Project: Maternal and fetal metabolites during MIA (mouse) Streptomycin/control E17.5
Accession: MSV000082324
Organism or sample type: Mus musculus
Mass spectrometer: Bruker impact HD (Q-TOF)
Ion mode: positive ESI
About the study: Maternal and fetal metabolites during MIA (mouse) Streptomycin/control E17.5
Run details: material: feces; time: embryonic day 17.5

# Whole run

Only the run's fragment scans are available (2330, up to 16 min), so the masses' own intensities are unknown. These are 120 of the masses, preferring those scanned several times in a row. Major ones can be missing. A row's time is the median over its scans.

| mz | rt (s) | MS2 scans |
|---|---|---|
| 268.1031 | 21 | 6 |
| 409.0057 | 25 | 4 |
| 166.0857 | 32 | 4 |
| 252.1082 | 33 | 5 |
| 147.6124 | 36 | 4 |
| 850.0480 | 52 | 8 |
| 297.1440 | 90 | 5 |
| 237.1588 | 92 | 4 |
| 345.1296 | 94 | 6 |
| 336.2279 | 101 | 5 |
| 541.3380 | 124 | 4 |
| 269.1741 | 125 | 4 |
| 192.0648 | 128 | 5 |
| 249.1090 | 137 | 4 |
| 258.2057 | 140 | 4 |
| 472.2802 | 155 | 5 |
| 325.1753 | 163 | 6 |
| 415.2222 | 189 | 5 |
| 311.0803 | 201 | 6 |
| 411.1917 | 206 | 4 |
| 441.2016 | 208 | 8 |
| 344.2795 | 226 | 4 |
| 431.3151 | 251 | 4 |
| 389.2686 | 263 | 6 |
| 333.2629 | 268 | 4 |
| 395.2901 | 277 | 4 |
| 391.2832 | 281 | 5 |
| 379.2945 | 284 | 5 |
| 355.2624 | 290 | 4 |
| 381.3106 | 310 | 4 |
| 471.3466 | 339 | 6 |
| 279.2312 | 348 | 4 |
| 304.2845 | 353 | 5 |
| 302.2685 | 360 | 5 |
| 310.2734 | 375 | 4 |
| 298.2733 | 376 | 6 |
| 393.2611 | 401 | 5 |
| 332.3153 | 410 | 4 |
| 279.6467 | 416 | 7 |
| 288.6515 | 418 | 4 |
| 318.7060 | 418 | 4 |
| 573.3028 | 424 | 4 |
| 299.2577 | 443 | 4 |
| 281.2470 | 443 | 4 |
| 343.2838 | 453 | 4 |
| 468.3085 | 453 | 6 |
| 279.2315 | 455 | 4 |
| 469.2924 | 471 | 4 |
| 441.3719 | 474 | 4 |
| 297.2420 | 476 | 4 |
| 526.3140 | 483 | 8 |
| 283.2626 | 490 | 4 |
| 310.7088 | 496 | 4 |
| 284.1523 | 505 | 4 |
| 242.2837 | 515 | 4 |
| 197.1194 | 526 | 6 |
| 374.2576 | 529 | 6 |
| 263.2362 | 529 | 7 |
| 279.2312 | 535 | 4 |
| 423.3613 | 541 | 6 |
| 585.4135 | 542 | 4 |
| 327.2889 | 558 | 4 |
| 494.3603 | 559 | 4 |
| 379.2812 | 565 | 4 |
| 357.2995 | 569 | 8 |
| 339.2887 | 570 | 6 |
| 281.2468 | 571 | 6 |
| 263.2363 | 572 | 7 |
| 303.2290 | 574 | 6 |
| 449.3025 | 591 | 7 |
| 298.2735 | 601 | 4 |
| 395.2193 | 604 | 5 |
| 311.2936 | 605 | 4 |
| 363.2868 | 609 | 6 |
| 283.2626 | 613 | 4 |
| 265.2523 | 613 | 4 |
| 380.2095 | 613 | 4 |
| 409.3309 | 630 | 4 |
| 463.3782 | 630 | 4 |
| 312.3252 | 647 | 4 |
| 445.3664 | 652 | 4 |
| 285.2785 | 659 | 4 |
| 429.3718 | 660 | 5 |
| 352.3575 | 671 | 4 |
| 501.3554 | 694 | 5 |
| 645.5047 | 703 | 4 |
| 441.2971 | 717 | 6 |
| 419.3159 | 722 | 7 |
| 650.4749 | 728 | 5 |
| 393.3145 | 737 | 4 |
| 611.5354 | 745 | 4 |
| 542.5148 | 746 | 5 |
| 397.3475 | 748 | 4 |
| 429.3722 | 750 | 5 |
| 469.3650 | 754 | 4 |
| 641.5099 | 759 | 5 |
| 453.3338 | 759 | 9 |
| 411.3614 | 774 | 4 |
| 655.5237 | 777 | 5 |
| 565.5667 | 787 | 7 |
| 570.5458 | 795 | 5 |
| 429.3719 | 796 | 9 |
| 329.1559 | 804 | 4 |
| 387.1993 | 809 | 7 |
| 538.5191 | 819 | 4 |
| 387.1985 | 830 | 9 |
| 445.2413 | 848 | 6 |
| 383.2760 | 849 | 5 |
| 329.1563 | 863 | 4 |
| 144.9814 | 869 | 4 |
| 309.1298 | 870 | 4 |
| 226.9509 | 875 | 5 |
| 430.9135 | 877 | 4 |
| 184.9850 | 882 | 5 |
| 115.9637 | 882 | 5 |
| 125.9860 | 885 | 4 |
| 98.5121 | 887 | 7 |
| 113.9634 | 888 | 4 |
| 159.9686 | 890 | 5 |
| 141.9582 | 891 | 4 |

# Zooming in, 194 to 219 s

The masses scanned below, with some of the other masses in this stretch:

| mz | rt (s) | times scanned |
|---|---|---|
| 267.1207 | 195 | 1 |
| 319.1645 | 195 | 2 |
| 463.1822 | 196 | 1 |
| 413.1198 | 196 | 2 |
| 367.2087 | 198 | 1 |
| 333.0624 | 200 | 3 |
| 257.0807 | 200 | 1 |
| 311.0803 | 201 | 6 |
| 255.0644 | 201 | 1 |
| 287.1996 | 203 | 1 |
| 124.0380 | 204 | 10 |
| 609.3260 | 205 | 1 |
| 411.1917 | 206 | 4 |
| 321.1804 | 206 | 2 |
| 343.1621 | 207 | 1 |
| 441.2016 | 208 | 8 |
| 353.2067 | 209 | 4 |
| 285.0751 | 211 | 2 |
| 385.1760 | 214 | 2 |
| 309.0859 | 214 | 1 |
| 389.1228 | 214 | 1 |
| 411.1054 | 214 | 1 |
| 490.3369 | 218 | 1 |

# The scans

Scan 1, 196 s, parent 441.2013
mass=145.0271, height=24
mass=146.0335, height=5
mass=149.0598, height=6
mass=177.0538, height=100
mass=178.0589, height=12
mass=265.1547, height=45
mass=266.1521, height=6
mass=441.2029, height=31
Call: Fragment formulas: 265.1547 C14H21N2O3+, 177.0538 C10H9O3+, 145.0271 C9H5O2+. Tentative: Diferuloyl putrescine (C24H28N2O6, [M+H]+), COc1cc(C=CC(=O)NCCCCNC(=O)C=Cc2ccc(O)c(OC)c2)ccc1O, or a close isomer.

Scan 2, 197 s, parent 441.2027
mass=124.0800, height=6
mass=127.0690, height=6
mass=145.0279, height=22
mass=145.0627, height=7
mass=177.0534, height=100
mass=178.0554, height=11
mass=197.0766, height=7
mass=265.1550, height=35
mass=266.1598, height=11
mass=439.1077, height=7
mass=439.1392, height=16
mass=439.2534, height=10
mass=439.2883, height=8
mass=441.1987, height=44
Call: Peaks explained: 265.1550 C14H21N2O3+, 177.0534 C10H9O3+, 145.0279 C9H5O2+. Likely Diferuloyl putrescine, COc1cc(C=CC(=O)NCCCCNC(=O)C=Cc2ccc(O)c(OC)c2)ccc1O or a close isomer (C24H28N2O6, [M+H]+).
Candidates for C24H28N2O6 [M+H]+, with the chance of each: Diferuloyl putrescine, COc1cc(C=CC(=O)NCCCCNC(=O)C=Cc2ccc(O)c(OC)c2)ccc1O (43%); COc1ccc(C=CC(=O)NCCCCNC(=O)C=Cc2ccc(OC)c(O)c2)cc1O (8%); none of these (49%)

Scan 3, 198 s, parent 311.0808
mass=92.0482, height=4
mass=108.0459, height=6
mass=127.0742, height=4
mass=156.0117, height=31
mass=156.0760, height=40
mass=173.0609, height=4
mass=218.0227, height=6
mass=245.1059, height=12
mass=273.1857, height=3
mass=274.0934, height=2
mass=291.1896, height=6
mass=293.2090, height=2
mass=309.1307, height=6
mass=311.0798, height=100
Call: Assigned product ions: 156.0760 C6H10N3O2+, 156.0117 C6H6NO2S+. Sulfadimethoxine, COc1cc(NS(=O)(=O)c2ccc(N)cc2)nc(OC)n1 or a close isomer (C12H14N4O4S, [M+H]+).
Candidates for C12H14N4O4S [M+H]+, with the chance of each: Sulfadimethoxine, COc1cc(NS(=O)(=O)c2ccc(N)cc2)nc(OC)n1 (37%); sulphamoprine, COc1cc(OC)nc(NS(=O)(=O)c2ccc(N)cc2)n1 (9%); Sulfadoxine, COc1ncnc(NS(=O)(=O)c2ccc(N)cc2)c1OC (5%); none of these (49%)

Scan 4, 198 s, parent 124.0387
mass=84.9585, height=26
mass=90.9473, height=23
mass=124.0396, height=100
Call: Ion formula probably C6H6NO2+. A better scan would help confirm this.

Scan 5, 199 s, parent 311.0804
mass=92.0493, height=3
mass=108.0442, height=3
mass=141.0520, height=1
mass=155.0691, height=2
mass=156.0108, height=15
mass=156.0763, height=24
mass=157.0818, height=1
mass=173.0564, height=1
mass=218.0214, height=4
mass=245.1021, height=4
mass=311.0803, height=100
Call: Fragments: 245.1021 C12H13N4O2+, 218.0214 C6H8N3O4S+, 156.0763 C6H10N3O2+, 156.0108 C6H6NO2S+. Level 2: Sulfadimethoxine | C12H14N4O4S | [M+H]+ | COc1cc(NS(=O)(=O)c2ccc(N)cc2)nc(OC)n1 Could also be Sulfadoxine (COc1ncnc(NS(=O)(=O)c2ccc(N)cc2)c1OC).

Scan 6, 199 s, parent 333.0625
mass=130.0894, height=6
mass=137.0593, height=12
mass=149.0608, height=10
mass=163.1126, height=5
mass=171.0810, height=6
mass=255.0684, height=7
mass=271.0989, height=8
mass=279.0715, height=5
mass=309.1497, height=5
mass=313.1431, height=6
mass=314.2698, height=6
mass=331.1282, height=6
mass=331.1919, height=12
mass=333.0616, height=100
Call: Elutes with scan 3, and the two masses fit one molecule, C12H14N4O4S, as [M+H]+ there and [M+Na]+ here. So this ion is probably C12H14N4NaO4S+.

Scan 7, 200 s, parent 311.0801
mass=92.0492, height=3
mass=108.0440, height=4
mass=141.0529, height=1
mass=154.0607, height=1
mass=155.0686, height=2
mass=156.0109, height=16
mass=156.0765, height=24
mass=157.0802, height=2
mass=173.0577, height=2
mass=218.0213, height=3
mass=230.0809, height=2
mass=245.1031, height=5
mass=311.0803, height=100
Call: Peaks explained: 156.0765 C6H10N3O2+, 156.0109 C6H6NO2S+. Composition C12H15N4O4S+; not identified further. Class: Benzene and substituted derivatives.

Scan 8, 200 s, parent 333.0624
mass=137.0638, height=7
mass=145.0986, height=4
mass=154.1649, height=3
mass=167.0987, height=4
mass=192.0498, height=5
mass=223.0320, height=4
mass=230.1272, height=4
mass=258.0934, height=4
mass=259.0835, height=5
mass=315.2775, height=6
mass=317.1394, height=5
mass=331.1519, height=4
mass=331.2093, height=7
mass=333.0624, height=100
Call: Elutes with scan 3, and the two masses fit one molecule, C12H14N4O4S, as [M+H]+ there and [M+Na]+ here. The ion is then C12H14N4NaO4S+.

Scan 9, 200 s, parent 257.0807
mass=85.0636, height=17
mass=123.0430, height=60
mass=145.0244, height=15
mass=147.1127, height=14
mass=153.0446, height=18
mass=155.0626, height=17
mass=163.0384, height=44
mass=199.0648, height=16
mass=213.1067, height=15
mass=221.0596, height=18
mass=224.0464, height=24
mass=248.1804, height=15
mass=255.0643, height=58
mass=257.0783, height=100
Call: Fragments: 221.0596 C15H9O2+, 163.0384 C9H7O3+, 123.0430 C7H7O2+. Likely formula C15H12O4 ([M+H]+, ion C15H13O4+).

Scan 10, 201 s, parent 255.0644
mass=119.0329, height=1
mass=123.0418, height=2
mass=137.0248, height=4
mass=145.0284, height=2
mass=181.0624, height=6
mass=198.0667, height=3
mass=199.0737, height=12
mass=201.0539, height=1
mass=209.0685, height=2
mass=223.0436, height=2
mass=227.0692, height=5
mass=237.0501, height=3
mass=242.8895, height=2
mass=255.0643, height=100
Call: Assigned ions: 227.0692 C14H11O3+, 201.0539 C12H9O3+, 145.0284 C9H5O2+. Composition C15H11O4+; not identified further.

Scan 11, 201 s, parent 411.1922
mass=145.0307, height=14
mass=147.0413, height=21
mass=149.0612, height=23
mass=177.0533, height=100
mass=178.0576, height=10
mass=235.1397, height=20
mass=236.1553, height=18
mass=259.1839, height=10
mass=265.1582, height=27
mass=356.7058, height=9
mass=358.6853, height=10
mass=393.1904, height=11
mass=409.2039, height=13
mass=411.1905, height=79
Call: Fragment formulas: 265.1582 C19H21O+, 177.0533 C10H9O3+. Ion formula probably C23H27N2O5+.
Candidates for C23H26N2O5 [M+H]+, with the chance of each: COc1cc(C=CC(=O)NCCCCNC(=O)C=Cc2ccc(O)cc2)ccc1O (38%); COc1ccc(C=CC(=O)NCCCCNC(=O)C=Cc2cccc(O)c2)cc1O (3%); none of these (59%)

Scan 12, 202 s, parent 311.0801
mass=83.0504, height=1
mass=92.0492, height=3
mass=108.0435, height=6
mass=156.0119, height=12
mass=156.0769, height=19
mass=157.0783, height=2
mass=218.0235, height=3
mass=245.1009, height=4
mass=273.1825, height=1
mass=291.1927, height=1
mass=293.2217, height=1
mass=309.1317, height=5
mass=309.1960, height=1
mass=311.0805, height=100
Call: Tentatively Sulfadimethoxine, COc1cc(NS(=O)(=O)c2ccc(N)cc2)nc(OC)n1 (C12H14N4O4S, [M+H]+). Class: Benzene and substituted derivatives. A better scan would help confirm this.
Candidates for C12H14N4O4S [M+H]+, with the chance of each: Sulfadimethoxine, COc1cc(NS(=O)(=O)c2ccc(N)cc2)nc(OC)n1 (54%); Sulfadoxine, COc1ncnc(NS(=O)(=O)c2ccc(N)cc2)c1OC (11%); sulphamoprine, COc1cc(OC)nc(NS(=O)(=O)c2ccc(N)cc2)n1 (9%); COc1cc(NS(=O)(=O)c2ccc(N)cc2)nc(CO)n1 (in silico) (3%); none of these (23%)

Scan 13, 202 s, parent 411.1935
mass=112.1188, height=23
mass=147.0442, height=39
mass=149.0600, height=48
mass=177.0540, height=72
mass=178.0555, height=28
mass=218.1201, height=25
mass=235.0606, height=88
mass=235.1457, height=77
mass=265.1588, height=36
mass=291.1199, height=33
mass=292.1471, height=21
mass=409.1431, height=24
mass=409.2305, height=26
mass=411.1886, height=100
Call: Ranked ion formulas (unconfirmed): C20H31N2O5S+, score 0.15.

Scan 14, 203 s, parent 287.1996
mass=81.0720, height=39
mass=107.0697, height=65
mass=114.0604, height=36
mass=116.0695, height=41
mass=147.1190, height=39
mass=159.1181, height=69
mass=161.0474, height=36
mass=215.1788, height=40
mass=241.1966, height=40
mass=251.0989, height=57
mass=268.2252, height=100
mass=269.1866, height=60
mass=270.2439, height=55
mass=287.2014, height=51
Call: Ion formula probably C19H27O2+.

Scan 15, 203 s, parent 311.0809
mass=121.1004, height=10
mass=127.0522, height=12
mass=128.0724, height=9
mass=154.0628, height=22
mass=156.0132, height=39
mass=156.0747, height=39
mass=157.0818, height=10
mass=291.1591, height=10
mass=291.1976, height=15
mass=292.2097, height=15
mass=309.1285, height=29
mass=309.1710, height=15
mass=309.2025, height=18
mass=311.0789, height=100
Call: Ion formula probably C12H15N4O4S+. Much of the strong signal is not assigned to this ion.

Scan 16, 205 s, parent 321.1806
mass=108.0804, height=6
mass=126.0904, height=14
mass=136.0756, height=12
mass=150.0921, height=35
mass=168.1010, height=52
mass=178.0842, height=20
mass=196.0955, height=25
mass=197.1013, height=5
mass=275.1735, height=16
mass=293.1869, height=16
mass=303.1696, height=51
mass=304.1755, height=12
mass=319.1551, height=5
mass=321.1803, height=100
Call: Fragments: 303.1696 C17H23N2O3+, 275.1735 C16H23N2O2+, 196.0955 C10H14NO3+, 168.1010 C9H14NO2+. Likely formula C17H24N2O4 ([M+H]+, ion C17H25N2O4+).

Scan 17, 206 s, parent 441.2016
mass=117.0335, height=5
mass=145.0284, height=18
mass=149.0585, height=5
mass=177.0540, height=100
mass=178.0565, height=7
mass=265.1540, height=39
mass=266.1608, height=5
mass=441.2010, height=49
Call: Assigned product ions: 265.1540 C14H21N2O3+, 177.0540 C10H9O3+. Putatively Diferuloyl putrescine (C24H28N2O6, [M+H]+): COc1cc(C=CC(=O)NCCCCNC(=O)C=Cc2ccc(O)c(OC)c2)ccc1O

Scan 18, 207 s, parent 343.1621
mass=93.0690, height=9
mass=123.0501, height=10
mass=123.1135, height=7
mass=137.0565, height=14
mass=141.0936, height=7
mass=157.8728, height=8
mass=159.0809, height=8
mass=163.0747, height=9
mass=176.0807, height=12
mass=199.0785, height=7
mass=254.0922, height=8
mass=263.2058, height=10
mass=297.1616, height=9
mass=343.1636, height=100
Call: Elutes with scan 16, and the two masses fit one molecule, C17H24N2O4, as [M+H]+ there and [M+Na]+ here. That would make the ion C17H24N2NaO4+.

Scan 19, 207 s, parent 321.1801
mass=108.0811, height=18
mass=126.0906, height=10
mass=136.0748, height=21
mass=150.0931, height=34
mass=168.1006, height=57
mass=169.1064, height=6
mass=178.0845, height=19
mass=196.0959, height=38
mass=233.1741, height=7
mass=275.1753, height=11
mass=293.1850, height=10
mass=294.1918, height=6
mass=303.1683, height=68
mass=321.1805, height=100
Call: Fragments: 303.1683 C17H23N2O3+, 196.0959 C10H14NO3+, 168.1006 C9H14NO2+, 136.0748 C8H10NO+. Likely formula C17H24N2O4 ([M+H]+, ion C17H25N2O4+).

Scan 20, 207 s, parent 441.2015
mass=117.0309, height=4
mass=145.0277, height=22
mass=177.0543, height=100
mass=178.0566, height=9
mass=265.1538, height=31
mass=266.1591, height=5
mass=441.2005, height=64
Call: The precursor loses C10H8O3 (a feruloyl unit) to 265.1538. Characteristic ions: 177.0543 feruloyl acylium. Formula C24H28N2O6, ion [M+H]+. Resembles Diferuloyl putrescine (COc1cc(C=CC(=O)NCCCCNC(=O)C=Cc2ccc(O)c(OC)c2)ccc1O) but not peak for peak; possibly an isomer.

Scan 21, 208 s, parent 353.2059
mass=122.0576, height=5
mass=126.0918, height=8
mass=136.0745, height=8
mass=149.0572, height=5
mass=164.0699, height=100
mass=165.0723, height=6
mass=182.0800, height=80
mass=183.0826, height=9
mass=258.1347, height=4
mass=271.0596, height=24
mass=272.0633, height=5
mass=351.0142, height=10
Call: Composition C18H29N2O5+; not identified further. A better scan would help confirm this.
Candidates for C18H28N2O5 [M+H]+, with the chance of each: CC(C)(C)OC(=O)NC(C=CC(=O)OC1CCC1)CC1CCNC1=O (24%); none of these (76%)

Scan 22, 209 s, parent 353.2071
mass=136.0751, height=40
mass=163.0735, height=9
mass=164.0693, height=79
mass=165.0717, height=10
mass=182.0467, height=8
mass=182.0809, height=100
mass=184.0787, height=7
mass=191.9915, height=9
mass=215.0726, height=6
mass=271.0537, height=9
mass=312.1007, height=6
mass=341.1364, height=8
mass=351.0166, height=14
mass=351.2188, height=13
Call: Fragment formulas: 182.0809 C9H12NO3+, 164.0693 C9H10NO2+, 136.0751 C8H10NO+. Ion formula probably C18H29N2O5+.
Candidates for C18H28N2O5 [M+H]+, with the chance of each: CC(C)(C)OC(=O)NC(C=CC(=O)OC1CCC1)CC1CCNC1=O (14%); none of these (86%)

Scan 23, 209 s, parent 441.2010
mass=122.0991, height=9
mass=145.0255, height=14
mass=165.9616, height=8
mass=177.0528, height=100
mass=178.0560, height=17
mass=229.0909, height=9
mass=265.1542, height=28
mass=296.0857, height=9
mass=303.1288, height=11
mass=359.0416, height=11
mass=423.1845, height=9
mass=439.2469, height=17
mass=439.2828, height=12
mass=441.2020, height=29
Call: Ion formula probably C24H29N2O6+. Much of the strong signal is not assigned to this ion.

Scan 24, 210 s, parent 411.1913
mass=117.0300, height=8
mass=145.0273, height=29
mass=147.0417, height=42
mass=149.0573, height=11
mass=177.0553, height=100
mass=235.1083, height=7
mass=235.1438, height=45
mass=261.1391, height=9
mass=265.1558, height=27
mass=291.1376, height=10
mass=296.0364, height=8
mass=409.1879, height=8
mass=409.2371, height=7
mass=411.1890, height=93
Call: Assigned product ions: 235.1438 C13H19N2O2+, 145.0273 C9H5O2+. Likely formula C23H26N2O5 ([M+H]+, ion C23H27N2O5+).

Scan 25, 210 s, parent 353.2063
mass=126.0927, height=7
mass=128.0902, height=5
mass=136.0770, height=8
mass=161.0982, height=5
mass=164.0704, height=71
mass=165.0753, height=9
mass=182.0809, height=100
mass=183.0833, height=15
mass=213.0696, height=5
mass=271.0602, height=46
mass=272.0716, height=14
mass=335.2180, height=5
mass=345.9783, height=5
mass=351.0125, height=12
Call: Fragments: 182.0809 C9H12NO3+, 164.0704 C9H10NO2+. Composition C18H29N2O5+; not identified further.
Candidates for C18H28N2O5 [M+H]+, with the chance of each: CC(C)(C)OC(=O)NC(C=CC(=O)OC1CCC1)CC1CCNC1=O (29%); none of these (71%)

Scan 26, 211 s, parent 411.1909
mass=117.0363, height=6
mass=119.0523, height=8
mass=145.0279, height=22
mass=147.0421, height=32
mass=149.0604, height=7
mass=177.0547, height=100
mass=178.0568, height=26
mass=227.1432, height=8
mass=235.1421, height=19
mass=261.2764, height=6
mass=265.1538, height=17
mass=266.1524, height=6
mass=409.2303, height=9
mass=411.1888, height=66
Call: Assigned product ions: 265.1538 C14H21N2O3+, 177.0547 C10H9O3+, 145.0279 C9H5O2+. Likely formula C23H26N2O5 ([M+H]+, ion C23H27N2O5+).
Candidates for C23H26N2O5 [M+H]+, with the chance of each: COc1cc(C=CC(=O)NCCCCNC(=O)C=Cc2ccc(O)cc2)ccc1O (38%); Coumaroyl feruloylputrescine, COc1cc(C=CC(=O)N(CCCCN)C(=O)C=Cc2ccc(O)cc2)ccc1O (5%); none of these (57%)

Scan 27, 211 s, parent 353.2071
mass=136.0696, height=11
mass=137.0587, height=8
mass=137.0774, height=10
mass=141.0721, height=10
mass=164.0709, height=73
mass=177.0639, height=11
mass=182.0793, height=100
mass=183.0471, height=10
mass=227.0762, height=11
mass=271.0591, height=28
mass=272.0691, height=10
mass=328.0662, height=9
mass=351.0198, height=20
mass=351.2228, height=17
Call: Composition C18H29N2O5+; not identified further. A better scan would help confirm this. Much of the strong signal is not assigned to this ion.

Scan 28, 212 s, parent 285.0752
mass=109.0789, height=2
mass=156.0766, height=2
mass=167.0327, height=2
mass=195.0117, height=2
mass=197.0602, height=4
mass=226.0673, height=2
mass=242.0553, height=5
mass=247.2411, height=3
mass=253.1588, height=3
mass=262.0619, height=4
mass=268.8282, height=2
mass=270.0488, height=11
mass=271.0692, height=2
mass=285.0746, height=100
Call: Ion formula probably C16H13O5+.

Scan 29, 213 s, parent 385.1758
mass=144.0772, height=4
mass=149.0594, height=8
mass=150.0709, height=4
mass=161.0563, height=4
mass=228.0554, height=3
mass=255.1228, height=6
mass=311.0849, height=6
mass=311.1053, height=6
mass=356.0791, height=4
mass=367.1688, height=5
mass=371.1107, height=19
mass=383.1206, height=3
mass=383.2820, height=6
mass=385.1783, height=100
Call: No annotation.

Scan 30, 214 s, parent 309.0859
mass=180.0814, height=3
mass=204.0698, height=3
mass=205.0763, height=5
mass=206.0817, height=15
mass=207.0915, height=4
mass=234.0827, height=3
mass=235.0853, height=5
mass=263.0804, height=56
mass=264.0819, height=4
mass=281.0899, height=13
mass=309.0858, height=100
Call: [M+H]+ of C17H12N2O4; a weak lead is Flazin, O=C(O)c1cc2c([nH]c3ccccc32)c(-c2ccc(CO)o2)n1 or something close to it.
Candidates for C17H12N2O4 [M+H]+, with the chance of each: Flazin, O=C(O)c1cc2c([nH]c3ccccc32)c(-c2ccc(CO)o2)n1 (47%); none of these (53%)

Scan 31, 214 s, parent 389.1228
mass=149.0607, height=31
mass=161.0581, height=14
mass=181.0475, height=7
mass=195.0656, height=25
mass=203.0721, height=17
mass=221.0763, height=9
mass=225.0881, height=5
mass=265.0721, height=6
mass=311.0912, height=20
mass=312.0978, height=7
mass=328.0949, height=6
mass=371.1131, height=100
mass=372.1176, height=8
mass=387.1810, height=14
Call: Ion formula probably C20H21O8+. The call may need more than this one scan.
Candidates for C20H20O8 [M+H]+, with the chance of each: COc1cc(C2OC(O)C3C(c4ccc(O)c(OC)c4)OC(=O)C23)ccc1O (20%); none of these (80%)

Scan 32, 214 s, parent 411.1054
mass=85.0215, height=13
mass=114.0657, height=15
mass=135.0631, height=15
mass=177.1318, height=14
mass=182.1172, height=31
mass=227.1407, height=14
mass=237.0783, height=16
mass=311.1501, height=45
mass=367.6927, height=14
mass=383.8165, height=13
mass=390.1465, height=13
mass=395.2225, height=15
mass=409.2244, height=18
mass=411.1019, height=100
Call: Ion formula probably C20H20NaO8+. Another ion of the same compound would help confirm this.

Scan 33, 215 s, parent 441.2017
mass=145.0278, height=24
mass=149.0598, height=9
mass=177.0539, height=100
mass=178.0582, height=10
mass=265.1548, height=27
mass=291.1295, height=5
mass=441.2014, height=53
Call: Neutral losses: C10H8O3 (a feruloyl unit) to 265.1548. Diagnostic: 177.0539 feruloyl acylium. Neutral formula C24H28N2O6 ([M+H]+); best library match Diferuloyl putrescine, SMILES COc1cc(C=CC(=O)NCCCCNC(=O)C=Cc2ccc(O)c(OC)c2)ccc1O.

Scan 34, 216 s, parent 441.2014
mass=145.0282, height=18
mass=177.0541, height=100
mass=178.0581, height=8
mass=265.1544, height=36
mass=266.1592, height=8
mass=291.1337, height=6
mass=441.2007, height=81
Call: The precursor loses C10H8O3 (a feruloyl unit) to 265.1544. Marker ions: 177.0541 feruloyl acylium. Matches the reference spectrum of Diferuloyl putrescine. Formula C24H28N2O6, ion [M+H]+, structure C(CCNC(=O)C=Cc1ccc(O)c(OC)c1)CNC(=O)C=Cc1ccc(O)c(OC)c1. Regioisomers cannot be ruled out by MS2.

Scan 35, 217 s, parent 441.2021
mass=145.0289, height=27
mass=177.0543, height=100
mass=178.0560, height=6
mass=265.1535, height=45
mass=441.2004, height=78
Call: Assigned ions: 265.1535 C14H21N2O3+, 177.0543 C10H9O3+, 145.0289 C9H5O2+. Formula C24H28N2O6, ion [M+H]+. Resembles Diferuloyl putrescine (COc1cc(C=CC(=O)NCCCCNC(=O)C=Cc2ccc(O)c(OC)c2)ccc1O) but not peak for peak; possibly an isomer.

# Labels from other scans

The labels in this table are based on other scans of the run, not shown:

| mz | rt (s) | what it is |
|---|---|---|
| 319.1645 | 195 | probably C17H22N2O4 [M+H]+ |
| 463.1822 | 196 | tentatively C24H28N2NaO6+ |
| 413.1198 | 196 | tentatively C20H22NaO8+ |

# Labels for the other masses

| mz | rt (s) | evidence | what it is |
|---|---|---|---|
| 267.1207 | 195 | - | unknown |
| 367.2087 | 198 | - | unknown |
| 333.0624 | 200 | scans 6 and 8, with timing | probably [M+Na]+ of the molecule that gives 311.0803 (Sulfadimethoxine or an isomer), often an added standard |
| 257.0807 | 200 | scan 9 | probably C15H12O4 [M+H]+ |
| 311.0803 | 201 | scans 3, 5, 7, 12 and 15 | Sulfadimethoxine or an isomer, C12H14N4O4S [M+H]+, often an added standard |
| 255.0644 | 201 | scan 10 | probably C15H11O4+ |
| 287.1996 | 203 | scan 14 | tentatively C19H27O2+ |
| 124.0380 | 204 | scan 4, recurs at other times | tentatively C6H6NO2+ (perhaps background, or a peak's tail) |
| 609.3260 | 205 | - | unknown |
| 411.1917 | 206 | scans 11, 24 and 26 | probably C23H26N2O5 [M+H]+ |
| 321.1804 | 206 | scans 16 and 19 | probably C17H24N2O4 [M+H]+ |
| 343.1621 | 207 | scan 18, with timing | probably [M+Na]+ of the molecule that gives 321.1804 (C17H24N2O4) |
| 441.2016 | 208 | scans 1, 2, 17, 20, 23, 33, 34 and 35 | likely Diferuloyl putrescine or an isomer, C24H28N2O6 [M+H]+ |
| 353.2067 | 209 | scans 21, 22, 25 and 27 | probably C18H29N2O5+ |
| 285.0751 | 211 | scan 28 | tentatively C16H13O5+ |
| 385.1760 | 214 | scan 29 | unknown |
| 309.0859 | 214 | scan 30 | tentatively Flazin or an isomer, C17H12N2O4 [M+H]+ |
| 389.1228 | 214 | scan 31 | tentatively C20H21O8+ |
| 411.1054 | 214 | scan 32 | tentatively C20H20NaO8+ |
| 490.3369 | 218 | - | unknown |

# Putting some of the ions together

- At 201 s, 2 masses probably come from one molecule, Sulfadimethoxine or an isomer (C12H14N4O4S), often an added standard: 311.0803 [M+H]+ and 333.0624 [M+Na]+.
- At 206 s, 2 masses probably come from one molecule, C17H24N2O4: 321.1804 [M+H]+ and 343.1621 [M+Na]+.